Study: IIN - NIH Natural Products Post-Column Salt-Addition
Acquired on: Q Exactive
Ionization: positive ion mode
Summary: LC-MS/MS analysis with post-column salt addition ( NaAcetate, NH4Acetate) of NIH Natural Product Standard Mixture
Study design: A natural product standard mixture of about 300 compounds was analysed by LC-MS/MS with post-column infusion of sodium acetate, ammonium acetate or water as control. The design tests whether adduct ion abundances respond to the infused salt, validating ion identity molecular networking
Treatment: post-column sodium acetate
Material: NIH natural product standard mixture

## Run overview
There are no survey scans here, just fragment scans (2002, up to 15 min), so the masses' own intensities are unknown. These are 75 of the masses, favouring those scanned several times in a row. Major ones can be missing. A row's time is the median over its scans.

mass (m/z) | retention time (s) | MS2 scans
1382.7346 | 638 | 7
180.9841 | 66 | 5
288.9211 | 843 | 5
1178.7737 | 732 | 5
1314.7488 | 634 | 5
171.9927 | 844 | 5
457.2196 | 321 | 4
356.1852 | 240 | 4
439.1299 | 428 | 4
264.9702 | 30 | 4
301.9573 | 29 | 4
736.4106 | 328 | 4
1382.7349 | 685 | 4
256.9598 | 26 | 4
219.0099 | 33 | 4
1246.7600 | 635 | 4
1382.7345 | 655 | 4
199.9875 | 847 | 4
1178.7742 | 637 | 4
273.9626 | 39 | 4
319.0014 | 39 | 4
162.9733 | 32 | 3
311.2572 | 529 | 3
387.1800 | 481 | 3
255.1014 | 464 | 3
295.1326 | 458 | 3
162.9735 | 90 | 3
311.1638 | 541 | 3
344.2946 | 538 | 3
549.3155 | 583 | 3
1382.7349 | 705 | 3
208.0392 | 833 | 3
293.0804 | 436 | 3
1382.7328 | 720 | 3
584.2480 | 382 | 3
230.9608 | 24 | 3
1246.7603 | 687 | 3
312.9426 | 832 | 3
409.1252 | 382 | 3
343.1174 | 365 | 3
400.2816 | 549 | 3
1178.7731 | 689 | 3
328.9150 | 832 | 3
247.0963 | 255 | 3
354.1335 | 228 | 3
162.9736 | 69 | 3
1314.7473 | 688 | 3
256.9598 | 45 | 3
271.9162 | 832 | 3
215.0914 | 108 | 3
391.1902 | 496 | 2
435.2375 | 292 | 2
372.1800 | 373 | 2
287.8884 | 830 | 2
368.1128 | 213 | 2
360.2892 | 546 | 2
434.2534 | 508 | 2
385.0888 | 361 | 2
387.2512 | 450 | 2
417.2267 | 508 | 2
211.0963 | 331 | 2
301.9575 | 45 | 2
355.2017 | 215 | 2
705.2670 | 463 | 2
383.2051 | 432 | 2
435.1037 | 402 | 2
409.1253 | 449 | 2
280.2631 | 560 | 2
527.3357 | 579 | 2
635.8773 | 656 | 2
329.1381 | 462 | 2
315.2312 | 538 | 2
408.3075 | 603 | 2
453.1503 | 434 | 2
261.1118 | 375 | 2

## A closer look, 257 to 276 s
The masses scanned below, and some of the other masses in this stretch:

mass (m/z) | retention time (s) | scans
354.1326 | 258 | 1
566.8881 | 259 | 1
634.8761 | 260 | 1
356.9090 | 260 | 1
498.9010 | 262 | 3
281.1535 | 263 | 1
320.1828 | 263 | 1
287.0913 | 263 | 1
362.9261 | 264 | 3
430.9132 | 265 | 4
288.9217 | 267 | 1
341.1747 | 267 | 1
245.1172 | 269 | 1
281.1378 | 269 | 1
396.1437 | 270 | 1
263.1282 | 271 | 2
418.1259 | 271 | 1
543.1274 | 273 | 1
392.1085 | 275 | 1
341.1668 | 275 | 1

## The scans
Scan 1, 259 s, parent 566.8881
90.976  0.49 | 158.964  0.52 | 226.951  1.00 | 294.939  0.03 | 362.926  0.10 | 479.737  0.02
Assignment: Likely salt cluster ion.

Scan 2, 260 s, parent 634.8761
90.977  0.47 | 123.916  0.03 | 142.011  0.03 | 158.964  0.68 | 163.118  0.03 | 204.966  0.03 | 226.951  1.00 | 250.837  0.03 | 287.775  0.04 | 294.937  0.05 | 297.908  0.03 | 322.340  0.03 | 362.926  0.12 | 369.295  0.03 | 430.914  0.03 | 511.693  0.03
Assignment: Likely salt cluster ion.

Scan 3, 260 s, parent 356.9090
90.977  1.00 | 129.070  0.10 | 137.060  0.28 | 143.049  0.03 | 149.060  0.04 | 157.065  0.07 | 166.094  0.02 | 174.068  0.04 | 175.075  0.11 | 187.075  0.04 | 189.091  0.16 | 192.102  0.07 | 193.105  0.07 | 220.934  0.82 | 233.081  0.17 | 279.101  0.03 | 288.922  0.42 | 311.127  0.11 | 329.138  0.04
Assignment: No confident formula. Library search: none.

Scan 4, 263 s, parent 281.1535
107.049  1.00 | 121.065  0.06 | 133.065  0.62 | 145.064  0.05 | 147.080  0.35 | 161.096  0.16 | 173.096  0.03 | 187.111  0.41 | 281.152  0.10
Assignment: The ion is C19H21O2+.
Assigned peaks:
  m/z 107.049 C7H7O+ (C12H14O lost)
  m/z 121.065 C8H9O+ (C11H12O lost)
  m/z 133.065 C9H9O+ (C10H12O lost)
  m/z 145.064 C10H9O+ (C9H12O lost)
  m/z 147.080 C10H11O+ (C9H10O lost)
  m/z 161.096 C11H13O+ (C8H8O lost)
  m/z 187.111 C13H15O+ (C6H6O lost)
  m/z 281.152 C19H21O2+ (precursor)

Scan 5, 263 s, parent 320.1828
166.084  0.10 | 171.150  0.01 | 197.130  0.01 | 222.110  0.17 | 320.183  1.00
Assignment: Ion C16H27NNaO4+, likely [M+Na]+ of C16H27NO4; structure open.
Assigned peaks:
  m/z 166.084 C7H13NNaO2+ (C9H14O2 lost)
  m/z 222.110 C10H17NNaO3+ (C6H10O lost)
  m/z 320.183 C16H27NNaO4+ (precursor)

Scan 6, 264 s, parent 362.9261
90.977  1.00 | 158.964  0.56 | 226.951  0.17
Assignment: Likely salt cluster ion.

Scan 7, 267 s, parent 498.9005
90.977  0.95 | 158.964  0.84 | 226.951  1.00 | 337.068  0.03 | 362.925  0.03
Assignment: Likely salt cluster ion.

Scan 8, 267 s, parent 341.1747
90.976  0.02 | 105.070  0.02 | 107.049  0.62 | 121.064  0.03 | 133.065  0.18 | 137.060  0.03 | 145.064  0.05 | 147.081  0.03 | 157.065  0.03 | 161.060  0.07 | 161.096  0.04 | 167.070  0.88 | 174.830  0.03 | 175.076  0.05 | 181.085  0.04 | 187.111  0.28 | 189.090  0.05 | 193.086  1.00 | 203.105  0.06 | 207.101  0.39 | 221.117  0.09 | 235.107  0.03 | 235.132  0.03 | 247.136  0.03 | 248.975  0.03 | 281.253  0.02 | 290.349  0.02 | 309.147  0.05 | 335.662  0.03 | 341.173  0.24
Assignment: The ion is C21H25O4+.
Assigned peaks:
  m/z 107.049 C7H7O+
  m/z 133.065 C9H9O+
  m/z 145.064 C10H9O+ (C11H16O3 lost)
  m/z 161.060 C10H9O2+ (C11H16O2 lost)
  m/z 167.070 C9H11O3+ (C12H14O lost)
  m/z 175.076 C11H11O2+ (C10H14O2 lost)
  m/z 181.085 C10H13O3+ (C11H12O lost)
  m/z 187.111 C13H15O+ (C8H10O3 lost)
  m/z 189.090 C12H13O2+ (C9H12O2 lost)
  m/z 193.086 C11H13O3+ (C10H12O lost)
  m/z 203.105 C13H15O2+ (C8H10O2 lost)
  m/z 207.101 C12H15O3+ (C9H10O lost)
  m/z 221.117 C13H17O3+ (C8H8O lost)
  m/z 341.173 C21H25O4+ (precursor)

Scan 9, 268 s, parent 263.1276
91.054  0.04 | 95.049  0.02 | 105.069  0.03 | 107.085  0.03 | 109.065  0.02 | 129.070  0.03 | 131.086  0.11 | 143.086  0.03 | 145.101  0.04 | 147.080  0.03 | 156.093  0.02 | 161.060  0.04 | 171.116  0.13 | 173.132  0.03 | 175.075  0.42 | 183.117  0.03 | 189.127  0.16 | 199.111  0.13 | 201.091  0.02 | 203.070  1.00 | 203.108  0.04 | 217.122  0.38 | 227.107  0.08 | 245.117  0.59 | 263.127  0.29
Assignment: The ion is C15H19O4+.
Assigned peaks:
  m/z 131.086 C10H11+ (C5H8O4 lost)
  m/z 145.101 C11H13+ (C4H6O4 lost)
  m/z 171.116 C13H15+ (C2H4O4 lost)
  m/z 175.075 C11H11O2+ (C4H8O2 lost)
  m/z 189.127 C13H17O+ (C2H2O3 lost)
  m/z 199.111 C14H15O+ (CH2O2 + H2O lost)
  m/z 203.070 C12H11O3+ (C3H8O lost)
  m/z 217.122 C14H17O2+ (CH2O2 lost)
  m/z 227.107 C15H15O2+ (2 H2O lost)
  m/z 245.117 C15H17O3+ (H2O lost)
  m/z 263.127 C15H19O4+ (precursor)

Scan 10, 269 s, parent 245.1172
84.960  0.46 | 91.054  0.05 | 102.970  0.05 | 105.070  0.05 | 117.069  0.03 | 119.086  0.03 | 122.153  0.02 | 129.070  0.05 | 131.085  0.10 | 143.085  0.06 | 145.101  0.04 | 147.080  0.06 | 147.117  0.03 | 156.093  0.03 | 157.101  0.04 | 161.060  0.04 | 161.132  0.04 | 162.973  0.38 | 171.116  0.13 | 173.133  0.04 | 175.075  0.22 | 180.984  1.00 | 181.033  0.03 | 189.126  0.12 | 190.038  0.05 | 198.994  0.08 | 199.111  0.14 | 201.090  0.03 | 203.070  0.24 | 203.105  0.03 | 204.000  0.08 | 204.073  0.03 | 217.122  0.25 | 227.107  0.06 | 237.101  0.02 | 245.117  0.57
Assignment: The ion is C15H17O3+. Some main peaks are unassigned, so the spectrum may be mixed.

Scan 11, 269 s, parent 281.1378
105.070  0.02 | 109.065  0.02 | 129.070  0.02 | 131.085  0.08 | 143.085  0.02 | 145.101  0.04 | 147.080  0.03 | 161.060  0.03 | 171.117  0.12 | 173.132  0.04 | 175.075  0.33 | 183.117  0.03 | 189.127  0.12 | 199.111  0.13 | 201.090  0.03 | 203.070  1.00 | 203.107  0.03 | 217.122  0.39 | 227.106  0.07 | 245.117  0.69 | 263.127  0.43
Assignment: Ion C15H21O5+, likely [M+H]+ of C15H20O5; structure open.
Ranked candidates for C15H20O5 [M+H]+:
  Koningic acid, CC(C)C1CCC2(CO2)C2C(=O)OCC(C(=O)O)=CC12 (0.46)
  CC(C)C1CCC2=C(C(=O)OC2)C1C=C(CO)C(=O)O (0.30)
  Flakinin A, CC(C)C1C(O)C2OC(=O)C3CC4OC(=O)C1C4C32C (0.04)
  something else (0.20)
Assigned peaks:
  m/z 131.085 C10H11+ (C5H10O5 lost)
  m/z 171.117 C13H15+ (C2H6O5 lost)
  m/z 175.075 C11H11O2+ (C4H10O3 lost)
  m/z 189.127 C13H17O+ (C2H4O4 lost)
  m/z 199.111 C14H15O+
  m/z 203.070 C12H11O3+
  m/z 217.122 C14H17O2+ (CH2O2 + H2O lost)
  m/z 227.106 C15H15O2+ (3 H2O lost)
  m/z 245.117 C15H17O3+ (2 H2O lost)
  m/z 263.127 C15H19O4+ (H2O lost)

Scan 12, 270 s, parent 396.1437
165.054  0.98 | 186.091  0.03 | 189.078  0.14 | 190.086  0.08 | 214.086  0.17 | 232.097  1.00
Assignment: The ion is C22H22NO6+.
Assigned peaks:
  m/z 165.054 C9H9O3+
  m/z 189.078 C11H11NO2+•
  m/z 190.086 C11H12NO2+
  m/z 214.086 C13H12NO2+ (C9H10O4 lost)
  m/z 232.097 C13H14NO3+ (C9H8O3 lost)

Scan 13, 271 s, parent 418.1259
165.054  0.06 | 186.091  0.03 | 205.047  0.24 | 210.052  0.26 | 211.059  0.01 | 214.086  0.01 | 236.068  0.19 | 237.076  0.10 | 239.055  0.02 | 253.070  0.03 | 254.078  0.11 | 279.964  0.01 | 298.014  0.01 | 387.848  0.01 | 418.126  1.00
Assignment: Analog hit: [7-methyl-6,8-dioxo-3-[(E)-prop-1-enyl]isochromen-7-yl] 4-hydroxy-2-methoxy-6-methylbenzoate | CC=CC1=CC2=CC(=O)C(C)(OC(=O)c3c(C)cc(O)cc3OC)C(=O)C2=CO1 | [M+Na]+ | delta -0.9840 | +HN -O. Formula C22H21NO6, [M+Na]+. Treat the relationship as a lead only.
Assigned peaks:
  m/z 165.054 C9H9O3+
  m/z 186.091 C12H12NO+
  m/z 205.047 C9H10NaO4+
  m/z 210.052 C11H9NNaO2+
  m/z 211.059 C10H11O5+
  m/z 214.086 C13H12NO2+
  m/z 236.068 C13H11NNaO2+ (C9H10O4 lost)
  m/z 237.076 C12H13O5+ (C10H8NNaO lost)
  m/z 239.055 C11H11O6+ (C11H10NNa lost)
  m/z 253.070 C12H13O6+ (C10H8NNa lost)
  m/z 254.078 C13H13NNaO3+ (C9H8O3 lost)
  m/z 418.126 C22H21NNaO6+ (precursor)

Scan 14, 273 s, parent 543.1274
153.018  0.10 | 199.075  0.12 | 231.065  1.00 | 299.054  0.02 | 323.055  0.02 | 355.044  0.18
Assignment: C30H22O10, [M+H]+, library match (level 2). SMILES c1cc(C2c3c(O)cc(O)cc3OC(=O)C2C2C(=O)Oc3cc(O)cc(O)c3C2c2ccc(O)cc2)ccc1O.
Assigned peaks:
  m/z 153.018 C7H5O4+
  m/z 199.075 C13H11O2+
  m/z 231.065 C13H11O4+
  m/z 323.055 C18H11O6+
  m/z 355.044 C18H11O8+ (C12H12O2 lost)

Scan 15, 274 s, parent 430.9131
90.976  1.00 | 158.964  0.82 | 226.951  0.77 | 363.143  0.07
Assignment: Likely salt cluster ion.

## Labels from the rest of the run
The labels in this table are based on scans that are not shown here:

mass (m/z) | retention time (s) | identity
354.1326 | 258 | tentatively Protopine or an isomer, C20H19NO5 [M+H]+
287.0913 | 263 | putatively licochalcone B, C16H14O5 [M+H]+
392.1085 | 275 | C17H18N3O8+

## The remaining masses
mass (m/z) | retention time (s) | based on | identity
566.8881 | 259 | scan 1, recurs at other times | probably a salt cluster ion (perhaps background, or a peak's tail)
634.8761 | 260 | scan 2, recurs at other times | probably a salt cluster ion (perhaps background, or a peak's tail)
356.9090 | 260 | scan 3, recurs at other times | not assigned (perhaps background, or a peak's tail)
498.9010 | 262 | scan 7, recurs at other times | probably a salt cluster ion (perhaps background, or a peak's tail)
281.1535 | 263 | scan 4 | C19H21O2+
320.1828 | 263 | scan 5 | probably C16H27NO4 [M+Na]+
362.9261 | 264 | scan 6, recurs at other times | probably a salt cluster ion (perhaps background, or a peak's tail)
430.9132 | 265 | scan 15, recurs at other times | probably a salt cluster ion (perhaps background, or a peak's tail)
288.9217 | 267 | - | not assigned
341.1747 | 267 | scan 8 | C21H25O4+
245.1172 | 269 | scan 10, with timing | probably [M+H-2H2O]+ of the molecule that gives 281.1378 (C15H20O5)
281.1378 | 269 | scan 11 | probably C15H20O5 [M+H]+
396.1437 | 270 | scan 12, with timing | probably [M+H]+ of the molecule that gives 418.1259 (C22H21NO6)
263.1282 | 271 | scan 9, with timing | probably [M+H-H2O]+ of the molecule that gives 281.1378 (C15H20O5)
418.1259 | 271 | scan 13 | probably C22H21NO6 [M+Na]+
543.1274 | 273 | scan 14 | putatively O=C1Oc2cc(O)cc(O)c2C(c2ccc(O)cc2)C1C1C(=O)Oc2cc(O)cc(O)c2C1c1ccc(O)cc1, C30H22O10 [M+H]+
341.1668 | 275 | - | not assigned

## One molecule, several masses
- At 269 s, 3 masses probably come from one molecule, C15H20O5: 281.1378 [M+H]+, 263.1282 [M+H-H2O]+ and 245.1172 [M+H-2H2O]+.
- At 271 s, 2 masses probably come from one molecule, C22H21NO6: 418.1259 [M+Na]+ and 396.1437 [M+H]+.